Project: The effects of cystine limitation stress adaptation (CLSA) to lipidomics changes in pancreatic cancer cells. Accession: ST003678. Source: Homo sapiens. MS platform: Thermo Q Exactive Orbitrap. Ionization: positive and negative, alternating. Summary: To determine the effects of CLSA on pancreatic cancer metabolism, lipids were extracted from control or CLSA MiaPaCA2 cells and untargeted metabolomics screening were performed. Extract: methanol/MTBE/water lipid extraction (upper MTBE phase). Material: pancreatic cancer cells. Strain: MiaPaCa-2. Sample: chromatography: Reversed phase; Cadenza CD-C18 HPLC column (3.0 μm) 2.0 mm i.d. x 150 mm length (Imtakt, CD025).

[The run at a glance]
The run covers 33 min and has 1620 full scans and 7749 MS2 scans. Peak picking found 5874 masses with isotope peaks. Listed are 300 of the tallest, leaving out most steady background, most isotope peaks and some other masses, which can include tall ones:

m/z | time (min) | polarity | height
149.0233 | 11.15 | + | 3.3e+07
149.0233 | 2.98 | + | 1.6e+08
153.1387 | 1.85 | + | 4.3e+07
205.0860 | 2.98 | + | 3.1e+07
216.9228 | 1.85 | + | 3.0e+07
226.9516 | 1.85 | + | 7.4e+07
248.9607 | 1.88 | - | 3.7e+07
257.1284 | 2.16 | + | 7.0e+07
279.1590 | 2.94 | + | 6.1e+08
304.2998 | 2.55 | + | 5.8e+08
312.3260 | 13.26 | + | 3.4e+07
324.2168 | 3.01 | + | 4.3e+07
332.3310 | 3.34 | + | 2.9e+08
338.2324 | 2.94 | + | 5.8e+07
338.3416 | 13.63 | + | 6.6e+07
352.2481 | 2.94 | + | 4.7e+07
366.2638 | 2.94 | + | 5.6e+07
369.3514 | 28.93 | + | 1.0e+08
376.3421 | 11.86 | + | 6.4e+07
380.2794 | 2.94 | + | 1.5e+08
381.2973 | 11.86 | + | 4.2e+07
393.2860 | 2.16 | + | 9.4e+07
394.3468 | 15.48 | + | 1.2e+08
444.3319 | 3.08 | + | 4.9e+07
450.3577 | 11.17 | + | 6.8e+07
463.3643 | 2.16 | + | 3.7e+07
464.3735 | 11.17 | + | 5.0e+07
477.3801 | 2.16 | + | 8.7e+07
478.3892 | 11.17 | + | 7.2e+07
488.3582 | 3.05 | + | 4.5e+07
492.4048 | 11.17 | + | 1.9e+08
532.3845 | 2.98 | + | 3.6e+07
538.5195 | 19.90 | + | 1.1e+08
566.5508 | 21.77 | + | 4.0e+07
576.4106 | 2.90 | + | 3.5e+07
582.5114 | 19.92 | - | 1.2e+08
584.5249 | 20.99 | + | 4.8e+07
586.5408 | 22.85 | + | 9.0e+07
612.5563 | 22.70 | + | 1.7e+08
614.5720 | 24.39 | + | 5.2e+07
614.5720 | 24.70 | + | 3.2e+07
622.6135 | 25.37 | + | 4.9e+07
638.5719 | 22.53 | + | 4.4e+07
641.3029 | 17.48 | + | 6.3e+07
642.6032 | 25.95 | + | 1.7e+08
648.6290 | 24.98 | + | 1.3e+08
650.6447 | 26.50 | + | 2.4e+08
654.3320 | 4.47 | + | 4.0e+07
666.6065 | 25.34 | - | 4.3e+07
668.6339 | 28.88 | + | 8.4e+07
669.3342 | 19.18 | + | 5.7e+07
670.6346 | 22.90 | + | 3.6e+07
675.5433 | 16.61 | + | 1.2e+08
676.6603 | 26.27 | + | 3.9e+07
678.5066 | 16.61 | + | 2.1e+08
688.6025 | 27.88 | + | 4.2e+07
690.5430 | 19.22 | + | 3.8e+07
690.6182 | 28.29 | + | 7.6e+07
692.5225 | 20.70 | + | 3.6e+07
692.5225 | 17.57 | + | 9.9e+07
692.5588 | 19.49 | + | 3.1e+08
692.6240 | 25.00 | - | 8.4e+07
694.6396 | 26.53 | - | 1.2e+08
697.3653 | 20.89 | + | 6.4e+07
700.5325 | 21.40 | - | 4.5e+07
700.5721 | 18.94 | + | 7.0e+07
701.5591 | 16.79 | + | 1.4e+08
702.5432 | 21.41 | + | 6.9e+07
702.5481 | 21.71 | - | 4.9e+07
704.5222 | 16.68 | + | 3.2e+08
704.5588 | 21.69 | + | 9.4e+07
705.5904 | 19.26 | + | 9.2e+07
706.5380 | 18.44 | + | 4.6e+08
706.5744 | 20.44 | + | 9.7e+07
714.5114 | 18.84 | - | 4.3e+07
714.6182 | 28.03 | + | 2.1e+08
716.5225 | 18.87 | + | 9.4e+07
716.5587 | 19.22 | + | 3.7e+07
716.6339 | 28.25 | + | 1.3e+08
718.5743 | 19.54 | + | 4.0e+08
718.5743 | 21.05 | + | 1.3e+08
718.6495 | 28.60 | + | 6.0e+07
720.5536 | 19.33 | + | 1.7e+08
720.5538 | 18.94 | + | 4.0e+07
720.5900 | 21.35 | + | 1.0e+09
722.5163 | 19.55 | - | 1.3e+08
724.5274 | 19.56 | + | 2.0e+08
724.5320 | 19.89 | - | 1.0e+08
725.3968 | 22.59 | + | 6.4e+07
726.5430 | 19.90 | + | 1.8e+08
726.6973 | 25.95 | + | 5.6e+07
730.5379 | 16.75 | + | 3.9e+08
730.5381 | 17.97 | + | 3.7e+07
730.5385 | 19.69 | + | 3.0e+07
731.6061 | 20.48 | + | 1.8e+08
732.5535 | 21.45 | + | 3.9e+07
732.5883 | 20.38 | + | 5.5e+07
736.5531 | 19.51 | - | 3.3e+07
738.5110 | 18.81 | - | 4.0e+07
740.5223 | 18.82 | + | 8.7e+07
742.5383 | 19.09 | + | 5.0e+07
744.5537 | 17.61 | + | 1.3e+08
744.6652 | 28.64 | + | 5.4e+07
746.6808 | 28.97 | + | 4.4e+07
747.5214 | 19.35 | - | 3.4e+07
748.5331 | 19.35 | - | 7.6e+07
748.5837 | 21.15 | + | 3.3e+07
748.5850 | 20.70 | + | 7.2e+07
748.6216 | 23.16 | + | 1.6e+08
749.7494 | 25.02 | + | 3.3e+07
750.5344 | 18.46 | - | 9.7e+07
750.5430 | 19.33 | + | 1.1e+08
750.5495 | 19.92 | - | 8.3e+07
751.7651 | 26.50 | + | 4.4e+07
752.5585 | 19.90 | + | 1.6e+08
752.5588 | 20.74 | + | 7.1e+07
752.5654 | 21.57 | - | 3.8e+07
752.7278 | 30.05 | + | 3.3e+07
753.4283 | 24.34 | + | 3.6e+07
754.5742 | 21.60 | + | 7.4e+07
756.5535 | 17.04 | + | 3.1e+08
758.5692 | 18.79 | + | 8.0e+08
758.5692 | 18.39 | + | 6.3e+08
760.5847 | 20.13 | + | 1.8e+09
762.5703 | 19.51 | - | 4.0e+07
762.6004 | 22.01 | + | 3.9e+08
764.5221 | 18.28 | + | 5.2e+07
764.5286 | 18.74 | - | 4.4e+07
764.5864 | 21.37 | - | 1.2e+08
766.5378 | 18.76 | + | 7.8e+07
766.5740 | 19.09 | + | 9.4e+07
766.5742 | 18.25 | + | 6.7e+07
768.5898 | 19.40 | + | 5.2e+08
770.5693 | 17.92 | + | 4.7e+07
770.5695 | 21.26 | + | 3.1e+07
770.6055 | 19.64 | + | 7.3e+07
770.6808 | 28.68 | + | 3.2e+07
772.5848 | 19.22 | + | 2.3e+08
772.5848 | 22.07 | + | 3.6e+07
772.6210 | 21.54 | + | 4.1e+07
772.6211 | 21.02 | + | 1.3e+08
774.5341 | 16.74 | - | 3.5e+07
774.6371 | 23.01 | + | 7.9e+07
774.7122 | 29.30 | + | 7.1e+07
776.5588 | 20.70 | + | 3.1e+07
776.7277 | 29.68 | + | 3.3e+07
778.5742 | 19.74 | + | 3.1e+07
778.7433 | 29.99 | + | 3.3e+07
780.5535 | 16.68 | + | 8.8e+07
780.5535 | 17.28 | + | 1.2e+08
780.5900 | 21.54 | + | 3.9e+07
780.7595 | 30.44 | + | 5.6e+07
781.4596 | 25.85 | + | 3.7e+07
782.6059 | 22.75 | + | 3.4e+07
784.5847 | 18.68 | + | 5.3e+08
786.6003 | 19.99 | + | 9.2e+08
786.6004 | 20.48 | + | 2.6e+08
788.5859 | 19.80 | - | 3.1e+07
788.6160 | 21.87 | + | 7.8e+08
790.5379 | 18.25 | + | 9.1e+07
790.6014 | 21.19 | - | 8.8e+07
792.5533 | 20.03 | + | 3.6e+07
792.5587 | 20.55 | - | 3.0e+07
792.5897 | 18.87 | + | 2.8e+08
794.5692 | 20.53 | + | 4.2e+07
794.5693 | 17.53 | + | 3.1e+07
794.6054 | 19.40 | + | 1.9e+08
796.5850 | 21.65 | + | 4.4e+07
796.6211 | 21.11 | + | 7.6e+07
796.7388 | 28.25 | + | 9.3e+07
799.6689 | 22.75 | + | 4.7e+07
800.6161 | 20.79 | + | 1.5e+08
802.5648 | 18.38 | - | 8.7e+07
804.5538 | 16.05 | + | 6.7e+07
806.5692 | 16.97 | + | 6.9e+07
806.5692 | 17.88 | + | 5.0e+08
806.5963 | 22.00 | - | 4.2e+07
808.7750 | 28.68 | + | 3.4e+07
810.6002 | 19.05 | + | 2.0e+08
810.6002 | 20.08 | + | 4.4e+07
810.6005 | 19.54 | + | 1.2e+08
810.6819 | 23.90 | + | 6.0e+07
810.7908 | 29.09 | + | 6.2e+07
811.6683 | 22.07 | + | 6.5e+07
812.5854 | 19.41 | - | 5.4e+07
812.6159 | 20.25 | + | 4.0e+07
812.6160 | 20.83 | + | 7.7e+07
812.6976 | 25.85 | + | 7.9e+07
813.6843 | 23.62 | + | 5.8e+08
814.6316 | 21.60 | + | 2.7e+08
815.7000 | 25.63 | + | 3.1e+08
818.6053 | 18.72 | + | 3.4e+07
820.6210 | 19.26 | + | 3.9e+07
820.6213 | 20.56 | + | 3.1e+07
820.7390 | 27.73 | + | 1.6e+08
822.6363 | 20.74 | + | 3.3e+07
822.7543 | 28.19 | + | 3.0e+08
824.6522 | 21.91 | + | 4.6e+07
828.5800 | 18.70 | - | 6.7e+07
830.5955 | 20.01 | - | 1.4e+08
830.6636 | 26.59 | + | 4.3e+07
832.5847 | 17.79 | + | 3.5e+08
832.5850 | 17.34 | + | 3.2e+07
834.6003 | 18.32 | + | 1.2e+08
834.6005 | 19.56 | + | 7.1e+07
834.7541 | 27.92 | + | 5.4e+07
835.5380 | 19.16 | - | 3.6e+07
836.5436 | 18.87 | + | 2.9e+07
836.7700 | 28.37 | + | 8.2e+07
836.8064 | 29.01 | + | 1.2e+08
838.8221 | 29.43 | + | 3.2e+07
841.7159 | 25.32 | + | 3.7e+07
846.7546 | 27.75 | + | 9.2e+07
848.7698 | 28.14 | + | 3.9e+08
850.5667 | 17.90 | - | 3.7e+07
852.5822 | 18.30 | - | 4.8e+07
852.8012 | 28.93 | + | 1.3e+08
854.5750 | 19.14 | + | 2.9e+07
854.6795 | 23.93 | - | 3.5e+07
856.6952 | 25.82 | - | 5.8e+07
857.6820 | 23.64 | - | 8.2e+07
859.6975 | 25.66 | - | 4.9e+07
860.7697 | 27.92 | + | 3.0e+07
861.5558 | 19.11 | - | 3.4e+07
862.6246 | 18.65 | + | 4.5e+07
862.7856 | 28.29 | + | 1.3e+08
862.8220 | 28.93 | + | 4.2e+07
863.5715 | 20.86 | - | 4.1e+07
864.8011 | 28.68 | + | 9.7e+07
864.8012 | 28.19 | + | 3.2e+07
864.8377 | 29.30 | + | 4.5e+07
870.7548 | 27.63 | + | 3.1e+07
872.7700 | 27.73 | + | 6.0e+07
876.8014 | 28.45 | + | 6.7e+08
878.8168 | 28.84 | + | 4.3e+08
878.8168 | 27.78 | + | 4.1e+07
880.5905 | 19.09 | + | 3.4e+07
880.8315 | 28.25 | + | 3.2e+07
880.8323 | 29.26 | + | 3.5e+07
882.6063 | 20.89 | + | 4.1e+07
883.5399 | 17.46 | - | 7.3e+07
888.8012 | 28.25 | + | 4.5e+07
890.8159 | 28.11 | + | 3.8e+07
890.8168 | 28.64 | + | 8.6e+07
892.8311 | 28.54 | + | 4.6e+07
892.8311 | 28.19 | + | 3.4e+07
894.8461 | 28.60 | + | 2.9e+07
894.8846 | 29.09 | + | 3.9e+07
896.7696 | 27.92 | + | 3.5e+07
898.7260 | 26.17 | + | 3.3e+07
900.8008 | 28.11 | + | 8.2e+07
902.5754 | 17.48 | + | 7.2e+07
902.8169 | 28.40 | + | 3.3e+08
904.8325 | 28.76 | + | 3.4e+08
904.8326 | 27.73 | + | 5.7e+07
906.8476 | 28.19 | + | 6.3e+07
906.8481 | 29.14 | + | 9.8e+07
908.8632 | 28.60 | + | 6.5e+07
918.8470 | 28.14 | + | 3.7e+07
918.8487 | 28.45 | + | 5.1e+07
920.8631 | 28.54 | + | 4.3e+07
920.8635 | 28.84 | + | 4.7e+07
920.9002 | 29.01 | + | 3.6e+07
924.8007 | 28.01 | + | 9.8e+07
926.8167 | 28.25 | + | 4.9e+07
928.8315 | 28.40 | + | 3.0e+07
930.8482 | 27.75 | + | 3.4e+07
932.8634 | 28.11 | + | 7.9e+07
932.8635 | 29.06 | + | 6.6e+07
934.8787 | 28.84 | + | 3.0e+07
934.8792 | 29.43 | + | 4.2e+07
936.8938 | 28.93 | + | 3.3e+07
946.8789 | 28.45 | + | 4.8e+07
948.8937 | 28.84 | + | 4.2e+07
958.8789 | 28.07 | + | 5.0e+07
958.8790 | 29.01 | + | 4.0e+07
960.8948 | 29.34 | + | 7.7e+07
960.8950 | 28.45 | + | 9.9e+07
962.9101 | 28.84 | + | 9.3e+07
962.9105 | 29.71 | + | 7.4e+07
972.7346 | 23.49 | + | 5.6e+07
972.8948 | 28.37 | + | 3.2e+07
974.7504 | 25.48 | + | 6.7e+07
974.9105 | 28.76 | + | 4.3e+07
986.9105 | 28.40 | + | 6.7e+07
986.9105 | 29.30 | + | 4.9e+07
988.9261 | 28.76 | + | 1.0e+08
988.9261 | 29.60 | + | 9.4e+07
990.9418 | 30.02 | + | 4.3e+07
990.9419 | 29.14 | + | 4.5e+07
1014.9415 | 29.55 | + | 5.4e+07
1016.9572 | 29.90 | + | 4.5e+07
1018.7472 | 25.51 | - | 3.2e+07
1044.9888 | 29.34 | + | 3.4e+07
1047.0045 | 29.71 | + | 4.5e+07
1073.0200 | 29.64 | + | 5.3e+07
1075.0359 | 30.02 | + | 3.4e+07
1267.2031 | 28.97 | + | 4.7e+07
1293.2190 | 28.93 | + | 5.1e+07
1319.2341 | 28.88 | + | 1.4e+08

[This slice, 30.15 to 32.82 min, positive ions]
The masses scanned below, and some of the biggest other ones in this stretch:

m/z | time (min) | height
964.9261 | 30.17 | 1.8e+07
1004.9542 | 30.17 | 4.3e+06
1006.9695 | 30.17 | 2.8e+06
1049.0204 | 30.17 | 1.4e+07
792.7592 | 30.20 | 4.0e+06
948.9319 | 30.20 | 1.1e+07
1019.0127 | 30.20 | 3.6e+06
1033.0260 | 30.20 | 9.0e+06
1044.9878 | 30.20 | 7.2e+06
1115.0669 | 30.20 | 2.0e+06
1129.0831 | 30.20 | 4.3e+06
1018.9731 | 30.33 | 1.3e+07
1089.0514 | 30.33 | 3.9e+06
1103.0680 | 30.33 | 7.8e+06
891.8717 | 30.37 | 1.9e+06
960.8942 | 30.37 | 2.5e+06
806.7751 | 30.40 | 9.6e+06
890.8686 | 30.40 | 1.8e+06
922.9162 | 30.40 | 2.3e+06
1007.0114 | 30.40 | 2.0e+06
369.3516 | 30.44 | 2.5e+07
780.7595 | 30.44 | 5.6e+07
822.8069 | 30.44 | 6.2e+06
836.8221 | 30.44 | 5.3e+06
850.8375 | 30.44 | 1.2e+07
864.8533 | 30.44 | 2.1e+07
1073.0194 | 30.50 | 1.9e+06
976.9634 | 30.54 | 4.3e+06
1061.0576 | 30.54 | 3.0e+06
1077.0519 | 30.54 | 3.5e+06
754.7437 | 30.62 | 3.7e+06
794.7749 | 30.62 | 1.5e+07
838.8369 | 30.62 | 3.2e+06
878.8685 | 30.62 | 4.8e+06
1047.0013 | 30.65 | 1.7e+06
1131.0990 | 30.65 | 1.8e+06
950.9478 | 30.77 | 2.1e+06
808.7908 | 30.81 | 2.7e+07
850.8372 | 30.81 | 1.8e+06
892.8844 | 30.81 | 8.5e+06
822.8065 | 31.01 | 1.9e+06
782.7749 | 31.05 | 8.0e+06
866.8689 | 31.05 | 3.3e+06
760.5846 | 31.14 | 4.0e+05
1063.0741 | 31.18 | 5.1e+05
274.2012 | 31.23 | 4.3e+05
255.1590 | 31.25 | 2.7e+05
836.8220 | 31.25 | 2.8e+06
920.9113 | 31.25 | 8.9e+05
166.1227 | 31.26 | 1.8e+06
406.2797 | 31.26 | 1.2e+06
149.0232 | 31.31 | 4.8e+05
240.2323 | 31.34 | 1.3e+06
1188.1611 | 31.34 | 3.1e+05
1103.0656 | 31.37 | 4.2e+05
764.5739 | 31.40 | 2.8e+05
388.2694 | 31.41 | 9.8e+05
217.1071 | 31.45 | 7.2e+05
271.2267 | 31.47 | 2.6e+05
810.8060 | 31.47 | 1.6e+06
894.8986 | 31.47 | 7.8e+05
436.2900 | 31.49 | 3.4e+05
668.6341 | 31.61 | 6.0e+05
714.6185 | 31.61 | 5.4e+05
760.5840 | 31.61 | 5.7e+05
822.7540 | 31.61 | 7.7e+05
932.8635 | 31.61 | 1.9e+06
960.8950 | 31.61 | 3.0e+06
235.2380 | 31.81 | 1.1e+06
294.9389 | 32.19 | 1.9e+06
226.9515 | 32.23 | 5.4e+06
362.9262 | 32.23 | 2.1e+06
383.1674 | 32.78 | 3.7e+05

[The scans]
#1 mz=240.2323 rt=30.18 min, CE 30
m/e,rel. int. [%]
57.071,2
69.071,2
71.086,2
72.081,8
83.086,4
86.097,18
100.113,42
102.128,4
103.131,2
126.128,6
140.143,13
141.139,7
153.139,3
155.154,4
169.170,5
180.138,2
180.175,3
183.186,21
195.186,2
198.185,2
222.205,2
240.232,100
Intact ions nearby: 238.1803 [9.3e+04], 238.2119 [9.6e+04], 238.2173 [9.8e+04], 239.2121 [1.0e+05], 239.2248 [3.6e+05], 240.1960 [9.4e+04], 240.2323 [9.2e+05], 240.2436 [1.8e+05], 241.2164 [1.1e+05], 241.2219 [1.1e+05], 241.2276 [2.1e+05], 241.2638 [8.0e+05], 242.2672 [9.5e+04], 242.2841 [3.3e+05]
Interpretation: Likely formula C15H29NO ([M+H]+, ion C15H30NO+).
Assigned peaks: m/z 57.071 C4H9+; m/z 69.071 C5H9+; m/z 71.086 C5H11+; m/z 72.081 C4H10N+; m/z 83.086 C6H11+; m/z 86.097 C5H12N+; m/z 100.113 C6H14N+; m/z 102.128 C6H16N+; m/z 126.128 C8H16N+; m/z 140.143 C9H18N+; m/z 180.175 C12H22N+ (C3H8O lost); m/z 198.185 C12H24NO+ (C3H6 lost); m/z 240.232 precursor

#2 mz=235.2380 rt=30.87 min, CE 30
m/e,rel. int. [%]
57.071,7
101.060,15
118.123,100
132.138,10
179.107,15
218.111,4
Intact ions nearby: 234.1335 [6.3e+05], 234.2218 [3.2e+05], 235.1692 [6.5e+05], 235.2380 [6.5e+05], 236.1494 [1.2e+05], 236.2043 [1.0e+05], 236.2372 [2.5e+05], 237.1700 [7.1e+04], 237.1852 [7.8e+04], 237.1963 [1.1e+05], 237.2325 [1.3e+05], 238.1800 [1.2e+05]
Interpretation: Composition C12H31N2O2+; not identified further.
Assigned peaks: m/z 57.071 C4H9+; m/z 101.060 C5H9O2+; m/z 118.123 C6H16NO+; m/z 132.138 C7H18NO+

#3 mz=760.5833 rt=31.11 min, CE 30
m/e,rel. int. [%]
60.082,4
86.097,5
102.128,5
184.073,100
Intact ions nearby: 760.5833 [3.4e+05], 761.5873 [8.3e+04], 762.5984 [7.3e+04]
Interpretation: phosphatidylcholine; PC 34:1; C42H82NO8P; [M+H]+.
Assigned peaks: m/z 60.082 C3H10N+; m/z 86.097 C5H12N+; m/z 102.128 C6H16N+; m/z 184.073 C5H15NO4P+

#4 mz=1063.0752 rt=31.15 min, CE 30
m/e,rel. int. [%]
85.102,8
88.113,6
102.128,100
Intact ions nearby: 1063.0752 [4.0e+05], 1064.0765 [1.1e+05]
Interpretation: Tentative composition C69H140NO5+.
Assigned peaks: m/z 85.102 C6H13+

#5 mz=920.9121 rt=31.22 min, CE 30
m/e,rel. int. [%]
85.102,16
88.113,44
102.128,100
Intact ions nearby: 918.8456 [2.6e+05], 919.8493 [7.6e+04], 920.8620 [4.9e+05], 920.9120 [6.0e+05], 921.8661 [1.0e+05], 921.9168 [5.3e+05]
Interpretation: Fragments with one fitting formula: 102.128 C6H16N+, 88.113 C5H14N+, 85.102 C6H13+. No formula scored well. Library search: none.

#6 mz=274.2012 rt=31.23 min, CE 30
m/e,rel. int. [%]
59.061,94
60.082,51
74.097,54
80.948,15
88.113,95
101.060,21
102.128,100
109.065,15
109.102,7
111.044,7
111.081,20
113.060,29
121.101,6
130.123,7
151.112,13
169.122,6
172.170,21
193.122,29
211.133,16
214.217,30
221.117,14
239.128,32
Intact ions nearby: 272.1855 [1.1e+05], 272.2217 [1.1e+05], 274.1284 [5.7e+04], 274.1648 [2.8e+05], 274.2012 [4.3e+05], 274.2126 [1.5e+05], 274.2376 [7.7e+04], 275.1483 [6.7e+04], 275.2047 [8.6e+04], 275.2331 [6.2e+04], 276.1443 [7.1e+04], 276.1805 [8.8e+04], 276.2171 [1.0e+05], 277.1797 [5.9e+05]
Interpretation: Tentative composition C14H28NO4+. The spectrum may be mixed.
Assigned peaks: m/z 101.060 C5H9O2+; m/z 109.065 C7H9O+; m/z 109.102 C8H13+; m/z 111.044 C6H7O2+; m/z 111.081 C7H11O+; m/z 113.060 C6H9O2+; m/z 121.101 C9H13+; m/z 169.122 C10H17O2+; m/z 172.170 C10H22NO+; m/z 193.122 C12H17O2+; m/z 211.133 C12H19O3+

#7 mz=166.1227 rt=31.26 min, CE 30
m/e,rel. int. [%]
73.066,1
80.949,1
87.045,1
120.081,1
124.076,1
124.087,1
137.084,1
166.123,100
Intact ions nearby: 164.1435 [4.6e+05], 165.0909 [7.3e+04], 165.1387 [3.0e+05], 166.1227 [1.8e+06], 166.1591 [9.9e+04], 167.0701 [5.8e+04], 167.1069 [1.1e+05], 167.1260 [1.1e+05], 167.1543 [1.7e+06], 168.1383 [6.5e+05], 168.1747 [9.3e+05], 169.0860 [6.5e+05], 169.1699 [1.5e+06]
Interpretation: Tentative composition C10H16NO+.

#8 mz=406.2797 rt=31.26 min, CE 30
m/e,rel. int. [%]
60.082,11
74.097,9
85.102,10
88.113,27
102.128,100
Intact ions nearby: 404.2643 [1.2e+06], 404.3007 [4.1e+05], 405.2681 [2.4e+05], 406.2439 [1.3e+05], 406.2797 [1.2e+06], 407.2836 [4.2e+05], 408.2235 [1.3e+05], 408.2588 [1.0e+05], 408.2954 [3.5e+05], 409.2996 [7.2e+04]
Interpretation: Tentative composition C20H40NO7+. This ion alone may not settle the call.
Assigned peaks: m/z 60.082 C3H10N+; m/z 74.097 C4H12N+; m/z 85.102 C6H13+; m/z 88.113 C5H14N+; m/z 102.128 C6H16N+

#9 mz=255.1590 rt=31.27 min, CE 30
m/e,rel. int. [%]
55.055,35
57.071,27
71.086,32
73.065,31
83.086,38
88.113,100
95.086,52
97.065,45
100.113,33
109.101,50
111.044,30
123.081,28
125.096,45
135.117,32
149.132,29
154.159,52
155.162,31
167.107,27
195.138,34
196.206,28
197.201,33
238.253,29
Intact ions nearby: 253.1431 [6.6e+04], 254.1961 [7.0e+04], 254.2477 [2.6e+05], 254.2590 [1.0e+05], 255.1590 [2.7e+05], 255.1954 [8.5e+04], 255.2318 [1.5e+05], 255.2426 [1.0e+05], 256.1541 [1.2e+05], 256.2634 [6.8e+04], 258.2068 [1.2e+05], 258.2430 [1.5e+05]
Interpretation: Tentative composition C14H23O4+. The spectrum may be mixed.
Assigned peaks: m/z 55.055 C4H7+; m/z 57.071 C4H9+; m/z 71.086 C5H11+; m/z 73.065 C4H9O+; m/z 83.086 C6H11+; m/z 95.086 C7H11+; m/z 97.065 C6H9O+; m/z 109.101 C8H13+; m/z 111.044 C6H7O2+; m/z 123.081 C8H11O+; m/z 125.096 C8H13O+; m/z 135.117 C10H15+; m/z 149.132 C11H17+; m/z 167.107 C10H15O2+ (C4H8O2 lost); m/z 195.138 C12H19O2+ (C2H4O2 lost)

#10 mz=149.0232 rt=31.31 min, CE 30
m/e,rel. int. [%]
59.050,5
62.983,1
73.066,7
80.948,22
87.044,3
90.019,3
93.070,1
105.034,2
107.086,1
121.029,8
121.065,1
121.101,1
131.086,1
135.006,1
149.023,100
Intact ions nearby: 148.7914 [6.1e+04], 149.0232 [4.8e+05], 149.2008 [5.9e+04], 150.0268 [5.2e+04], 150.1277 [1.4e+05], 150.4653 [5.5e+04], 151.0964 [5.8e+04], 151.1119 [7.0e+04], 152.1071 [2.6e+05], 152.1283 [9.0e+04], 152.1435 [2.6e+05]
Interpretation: Tentative composition C8H5O3+.

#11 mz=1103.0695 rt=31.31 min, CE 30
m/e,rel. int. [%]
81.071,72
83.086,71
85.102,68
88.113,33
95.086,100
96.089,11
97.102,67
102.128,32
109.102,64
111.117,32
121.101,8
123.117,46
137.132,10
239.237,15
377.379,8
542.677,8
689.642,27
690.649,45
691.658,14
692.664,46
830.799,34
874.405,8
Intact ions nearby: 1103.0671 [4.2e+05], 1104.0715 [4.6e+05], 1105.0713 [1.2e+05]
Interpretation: Composition C71H140NO6+; not identified further.
Assigned peaks: m/z 81.071 C6H9+; m/z 83.086 C6H11+; m/z 85.102 C6H13+; m/z 95.086 C7H11+; m/z 97.102 C7H13+; m/z 109.102 C8H13+; m/z 111.117 C8H15+; m/z 121.101 C9H13+; m/z 123.117 C9H15+; m/z 137.132 C10H17+; m/z 239.237 C16H31O+; m/z 377.379 C26H49O+; m/z 689.642 C45H85O4+; m/z 691.658 C45H87O4+; m/z 830.799 C54H104NO4+

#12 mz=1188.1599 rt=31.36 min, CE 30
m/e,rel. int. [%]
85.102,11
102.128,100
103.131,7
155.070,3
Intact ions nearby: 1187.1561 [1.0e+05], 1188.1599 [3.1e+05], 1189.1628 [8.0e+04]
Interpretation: Fragments with one fitting formula: 102.128 C6H16N+, 85.102 C6H13+. No formula scored well. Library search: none.

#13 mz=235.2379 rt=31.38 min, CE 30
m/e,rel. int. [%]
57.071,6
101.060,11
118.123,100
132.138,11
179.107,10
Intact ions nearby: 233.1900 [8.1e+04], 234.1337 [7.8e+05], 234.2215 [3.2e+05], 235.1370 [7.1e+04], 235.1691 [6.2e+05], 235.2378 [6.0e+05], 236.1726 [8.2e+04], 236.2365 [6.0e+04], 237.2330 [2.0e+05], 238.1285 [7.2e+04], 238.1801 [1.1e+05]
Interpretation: Composition C12H31N2O2+; not identified further.
Assigned peaks: m/z 57.071 C4H9+; m/z 101.060 C5H9O2+; m/z 118.123 C6H16NO+; m/z 132.138 C7H18NO+

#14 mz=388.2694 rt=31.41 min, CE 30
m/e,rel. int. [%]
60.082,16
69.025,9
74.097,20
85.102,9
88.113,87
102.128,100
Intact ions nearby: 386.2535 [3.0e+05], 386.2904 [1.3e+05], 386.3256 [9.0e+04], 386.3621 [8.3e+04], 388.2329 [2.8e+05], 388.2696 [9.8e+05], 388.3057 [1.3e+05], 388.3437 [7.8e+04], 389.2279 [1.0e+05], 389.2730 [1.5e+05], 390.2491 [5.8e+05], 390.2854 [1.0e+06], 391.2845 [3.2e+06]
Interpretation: Tentative composition C20H38NO6+.
Assigned peaks: m/z 85.102 C6H13+

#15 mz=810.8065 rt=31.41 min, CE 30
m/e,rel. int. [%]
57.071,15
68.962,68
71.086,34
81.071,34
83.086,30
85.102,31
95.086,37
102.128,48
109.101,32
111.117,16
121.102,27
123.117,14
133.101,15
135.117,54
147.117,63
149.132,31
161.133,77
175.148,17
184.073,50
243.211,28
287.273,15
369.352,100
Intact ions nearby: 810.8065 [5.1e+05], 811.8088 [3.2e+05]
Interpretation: Fragments with one fitting formula: 161.133 C12H17+, 149.132 C11H17+, 147.117 C11H15+, 135.117 C10H15+, 133.101 C10H13+, 123.117 C9H15+, 121.102 C9H13+, 111.117 C8H15+, 109.101 C8H13+, 102.128 C6H16N+, 95.086 C7H11+, 85.102 C6H13+, 83.086 C6H11+, 81.071 C6H9+. No formula scored well. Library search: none.

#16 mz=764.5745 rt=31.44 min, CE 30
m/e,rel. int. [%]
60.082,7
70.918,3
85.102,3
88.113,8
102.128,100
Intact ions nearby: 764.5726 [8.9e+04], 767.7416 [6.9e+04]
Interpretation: Fragments with one fitting formula: 102.128 C6H16N+, 88.113 C5H14N+. No formula scored well. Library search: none.

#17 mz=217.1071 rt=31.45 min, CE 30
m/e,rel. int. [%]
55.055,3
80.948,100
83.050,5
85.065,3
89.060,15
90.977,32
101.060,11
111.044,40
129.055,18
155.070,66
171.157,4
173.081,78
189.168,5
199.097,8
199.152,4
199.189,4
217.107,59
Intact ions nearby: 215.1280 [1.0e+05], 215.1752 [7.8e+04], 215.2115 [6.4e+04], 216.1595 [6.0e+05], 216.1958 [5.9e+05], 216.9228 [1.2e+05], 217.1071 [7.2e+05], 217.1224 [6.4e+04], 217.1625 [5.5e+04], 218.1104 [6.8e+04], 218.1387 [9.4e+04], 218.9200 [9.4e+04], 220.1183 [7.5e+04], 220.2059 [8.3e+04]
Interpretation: Likely formula C10H16O5 ([M+H]+, ion C10H17O5+).
Ranked candidates: Lactone G (AA-DEG), O=C1CCCCC(=O)OCCOCCO1 as [M+H]+ (0.29); bis(2-hydroxyethyl) hexanedioate, O=C(CCCCC(=O)OCCO)OCCO as [M+H-H2O]+ (0.05); none of these (0.66)
Assigned peaks: m/z 83.050 C5H7O+; m/z 89.060 C4H9O2+; m/z 101.060 C5H9O2+; m/z 111.044 C6H7O2+; m/z 129.055 C6H9O3+ (C4H8O2 lost); m/z 155.070 C8H11O3+ (C2H6O2 lost); m/z 173.081 C8H13O4+ (C2H4O lost); m/z 199.097 C10H15O4+ (H2O lost); m/z 217.107 precursor

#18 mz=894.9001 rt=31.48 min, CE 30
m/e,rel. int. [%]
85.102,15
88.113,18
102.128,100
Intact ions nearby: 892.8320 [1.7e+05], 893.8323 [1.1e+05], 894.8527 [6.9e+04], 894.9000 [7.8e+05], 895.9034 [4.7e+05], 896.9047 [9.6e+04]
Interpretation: Fragments with one fitting formula: 102.128 C6H16N+, 88.113 C5H14N+, 85.102 C6H13+. No formula scored well. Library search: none.

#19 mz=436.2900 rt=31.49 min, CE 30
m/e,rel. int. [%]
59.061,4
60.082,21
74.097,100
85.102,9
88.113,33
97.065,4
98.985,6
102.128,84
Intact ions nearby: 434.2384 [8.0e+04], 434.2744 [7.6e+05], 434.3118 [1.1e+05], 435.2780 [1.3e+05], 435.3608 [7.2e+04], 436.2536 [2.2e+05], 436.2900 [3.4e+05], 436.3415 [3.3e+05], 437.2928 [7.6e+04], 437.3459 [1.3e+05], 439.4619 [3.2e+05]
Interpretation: Ranked ion formulas (unconfirmed): C21H42NO8+ 0.81. Under C21H42NO8+: fragment formulas: 97.065 C6H9O+, 85.102 C6H13+. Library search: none. The spectrum may be mixed.

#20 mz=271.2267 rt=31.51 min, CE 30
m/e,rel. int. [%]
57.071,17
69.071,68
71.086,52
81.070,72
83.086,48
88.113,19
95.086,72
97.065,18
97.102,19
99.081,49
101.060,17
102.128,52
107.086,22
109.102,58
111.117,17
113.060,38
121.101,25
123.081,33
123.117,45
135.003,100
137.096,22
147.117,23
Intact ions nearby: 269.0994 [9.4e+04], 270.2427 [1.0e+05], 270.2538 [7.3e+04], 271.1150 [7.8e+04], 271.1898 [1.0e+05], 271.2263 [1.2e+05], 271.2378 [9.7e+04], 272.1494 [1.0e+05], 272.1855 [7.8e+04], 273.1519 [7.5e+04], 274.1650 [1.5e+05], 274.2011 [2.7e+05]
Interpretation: Tentative composition C16H31O3+. The spectrum may be mixed.
Assigned peaks: m/z 57.071 C4H9+; m/z 69.071 C5H9+; m/z 71.086 C5H11+; m/z 81.070 C6H9+; m/z 83.086 C6H11+; m/z 95.086 C7H11+; m/z 97.065 C6H9O+; m/z 97.102 C7H13+; m/z 99.081 C6H11O+; m/z 101.060 C5H9O2+; m/z 107.086 C8H11+; m/z 109.102 C8H13+; m/z 111.117 C8H15+; m/z 113.060 C6H9O2+; m/z 121.101 C9H13+; m/z 123.081 C8H11O+; m/z 123.117 C9H15+; m/z 137.096 C9H13O+; m/z 147.117 C11H15+

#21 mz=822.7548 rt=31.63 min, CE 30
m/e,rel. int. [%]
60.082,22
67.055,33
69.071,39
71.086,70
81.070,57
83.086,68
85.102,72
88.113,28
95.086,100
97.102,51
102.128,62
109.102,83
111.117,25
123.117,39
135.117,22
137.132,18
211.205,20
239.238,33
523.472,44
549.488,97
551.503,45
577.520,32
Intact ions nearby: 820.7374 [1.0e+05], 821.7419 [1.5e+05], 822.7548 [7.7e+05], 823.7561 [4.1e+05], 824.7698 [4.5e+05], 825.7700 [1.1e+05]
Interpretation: Composition C51H100NO6+; not identified further. Likely class: Glycerolipids.
Assigned peaks: m/z 67.055 C5H7+; m/z 69.071 C5H9+; m/z 71.086 C5H11+; m/z 81.070 C6H9+; m/z 83.086 C6H11+; m/z 85.102 C6H13+; m/z 95.086 C7H11+; m/z 97.102 C7H13+; m/z 109.102 C8H13+; m/z 111.117 C8H15+; m/z 123.117 C9H15+; m/z 135.117 C10H15+; m/z 137.132 C10H17+; m/z 211.205 C14H27O+; m/z 239.238 C16H31O+; m/z 523.472 C33H63O4+; m/z 549.488 C35H65O4+; m/z 551.503 C35H67O4+; m/z 577.520 C37H69O4+

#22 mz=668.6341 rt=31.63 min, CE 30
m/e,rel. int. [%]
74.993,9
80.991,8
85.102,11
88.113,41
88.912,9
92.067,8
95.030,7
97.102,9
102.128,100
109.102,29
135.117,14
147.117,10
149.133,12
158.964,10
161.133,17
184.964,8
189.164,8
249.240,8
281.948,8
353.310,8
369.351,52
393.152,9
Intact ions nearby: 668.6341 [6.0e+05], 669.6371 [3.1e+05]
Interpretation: Composition C45H82NO2+; not identified further. Likely class: Steroids and steroid derivatives.
Assigned peaks: m/z 85.102 C6H13+; m/z 97.102 C7H13+; m/z 109.102 C8H13+; m/z 135.117 C10H15+; m/z 147.117 C11H15+; m/z 149.133 C11H17+; m/z 161.133 C12H17+; m/z 189.164 C14H21+; m/z 369.351 C27H45+

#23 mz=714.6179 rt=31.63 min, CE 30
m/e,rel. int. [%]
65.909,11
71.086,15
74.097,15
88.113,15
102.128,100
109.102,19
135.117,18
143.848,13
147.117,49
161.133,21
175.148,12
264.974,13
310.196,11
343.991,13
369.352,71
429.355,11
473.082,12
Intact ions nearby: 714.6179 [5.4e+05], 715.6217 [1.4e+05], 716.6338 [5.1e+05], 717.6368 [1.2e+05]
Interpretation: Composition C49H80NO2+; not identified further.
Assigned peaks: m/z 71.086 C5H11+; m/z 109.102 C8H13+; m/z 135.117 C10H15+; m/z 147.117 C11H15+; m/z 161.133 C12H17+; m/z 175.148 C13H19+; m/z 369.352 C27H45+

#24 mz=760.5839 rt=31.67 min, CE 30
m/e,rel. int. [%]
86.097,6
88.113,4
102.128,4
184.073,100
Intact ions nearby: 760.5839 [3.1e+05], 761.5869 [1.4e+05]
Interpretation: [M+H]+ of PC 34:1, C42H82NO8P (rule-based lipid annotation).
Assigned peaks: m/z 86.097 C5H12N+; m/z 102.128 C6H16N+; m/z 184.073 C5H15NO4P+

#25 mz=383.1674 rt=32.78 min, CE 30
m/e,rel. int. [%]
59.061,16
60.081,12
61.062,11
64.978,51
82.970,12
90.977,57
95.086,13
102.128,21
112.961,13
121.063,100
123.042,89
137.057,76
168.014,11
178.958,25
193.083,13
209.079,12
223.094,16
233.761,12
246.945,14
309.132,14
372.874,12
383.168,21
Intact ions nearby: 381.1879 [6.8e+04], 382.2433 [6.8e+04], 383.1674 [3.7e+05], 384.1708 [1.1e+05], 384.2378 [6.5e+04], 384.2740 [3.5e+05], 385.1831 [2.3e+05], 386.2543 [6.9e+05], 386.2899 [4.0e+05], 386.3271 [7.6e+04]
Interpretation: Composition C17H28NaO8+; not identified further. This ion alone may not settle the call.
Assigned peaks: m/z 95.086 C7H11+; m/z 121.063 C6H10NaO+; m/z 123.042 C5H8NaO2+; m/z 137.057 C6H10NaO2+; m/z 193.083 C9H14NaO3+; m/z 209.079 C9H14NaO4+; m/z 223.094 C10H16NaO4+; m/z 309.132 C14H22NaO6+ (C3H6O2 lost); m/z 383.168 precursor

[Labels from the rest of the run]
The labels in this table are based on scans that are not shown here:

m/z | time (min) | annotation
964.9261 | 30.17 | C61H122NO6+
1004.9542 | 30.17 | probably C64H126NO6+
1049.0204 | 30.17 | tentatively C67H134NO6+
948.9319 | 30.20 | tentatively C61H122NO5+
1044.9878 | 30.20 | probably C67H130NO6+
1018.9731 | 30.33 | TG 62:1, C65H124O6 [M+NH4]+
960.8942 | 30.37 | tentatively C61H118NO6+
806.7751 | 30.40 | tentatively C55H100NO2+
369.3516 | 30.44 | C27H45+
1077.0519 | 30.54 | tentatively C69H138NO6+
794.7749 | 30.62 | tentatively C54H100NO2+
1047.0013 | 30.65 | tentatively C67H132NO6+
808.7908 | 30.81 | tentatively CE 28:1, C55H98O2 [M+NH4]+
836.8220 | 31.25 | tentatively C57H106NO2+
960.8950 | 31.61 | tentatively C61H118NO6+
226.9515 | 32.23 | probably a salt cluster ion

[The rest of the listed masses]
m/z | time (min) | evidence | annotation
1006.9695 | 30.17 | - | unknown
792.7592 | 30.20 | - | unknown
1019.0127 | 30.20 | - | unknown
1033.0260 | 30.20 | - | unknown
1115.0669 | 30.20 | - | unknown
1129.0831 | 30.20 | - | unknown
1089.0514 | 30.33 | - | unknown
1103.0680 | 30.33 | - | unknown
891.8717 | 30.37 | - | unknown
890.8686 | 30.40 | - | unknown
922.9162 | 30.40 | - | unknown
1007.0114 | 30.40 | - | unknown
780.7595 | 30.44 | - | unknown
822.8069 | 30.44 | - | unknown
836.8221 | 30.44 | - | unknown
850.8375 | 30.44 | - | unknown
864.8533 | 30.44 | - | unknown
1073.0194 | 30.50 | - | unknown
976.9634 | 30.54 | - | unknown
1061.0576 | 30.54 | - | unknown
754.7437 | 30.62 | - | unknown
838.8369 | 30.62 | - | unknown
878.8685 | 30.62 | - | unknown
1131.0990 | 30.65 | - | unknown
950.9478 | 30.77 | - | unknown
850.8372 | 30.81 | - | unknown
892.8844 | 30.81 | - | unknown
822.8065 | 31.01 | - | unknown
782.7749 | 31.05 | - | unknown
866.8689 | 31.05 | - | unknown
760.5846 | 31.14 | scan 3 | PC 34:1, C42H82NO8P [M+H]+
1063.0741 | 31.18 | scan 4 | tentatively C69H140NO5+
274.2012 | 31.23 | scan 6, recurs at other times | tentatively C14H28NO4+ (the spectrum may be mixed) (perhaps background, or a peak's tail)
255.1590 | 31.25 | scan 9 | tentatively C14H23O4+ (the spectrum may be mixed)
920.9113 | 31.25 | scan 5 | unknown
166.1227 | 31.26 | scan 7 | tentatively C10H16NO+
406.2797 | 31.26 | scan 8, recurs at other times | tentatively C20H40NO7+ (perhaps background, or a peak's tail)
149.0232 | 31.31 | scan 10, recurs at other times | tentatively C8H5O3+ (perhaps background, or a peak's tail)
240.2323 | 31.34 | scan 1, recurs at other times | probably C15H29NO [M+H]+ (perhaps background, or a peak's tail)
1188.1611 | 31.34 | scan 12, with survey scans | probably an isotope peak of 1187.1592
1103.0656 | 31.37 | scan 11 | C71H140NO6+
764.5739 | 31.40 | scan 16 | unknown
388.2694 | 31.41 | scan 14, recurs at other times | tentatively C20H38NO6+ (perhaps background, or a peak's tail)
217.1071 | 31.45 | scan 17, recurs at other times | probably C10H16O5 [M+H]+ (perhaps background, or a peak's tail)
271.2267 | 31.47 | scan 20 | tentatively C16H31O3+ (the spectrum may be mixed)
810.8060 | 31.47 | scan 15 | unknown
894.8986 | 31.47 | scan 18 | unknown
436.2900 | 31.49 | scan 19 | unknown
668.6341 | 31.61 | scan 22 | C45H82NO2+
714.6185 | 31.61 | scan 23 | C49H80NO2+
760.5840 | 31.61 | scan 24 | PC 34:1, C42H82NO8P [M+H]+
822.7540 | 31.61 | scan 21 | C51H100NO6+
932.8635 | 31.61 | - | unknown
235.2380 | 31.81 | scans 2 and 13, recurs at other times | C12H31N2O2+ (perhaps background, or a peak's tail)
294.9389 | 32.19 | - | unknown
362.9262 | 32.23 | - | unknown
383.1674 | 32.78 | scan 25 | probably C17H28NaO8+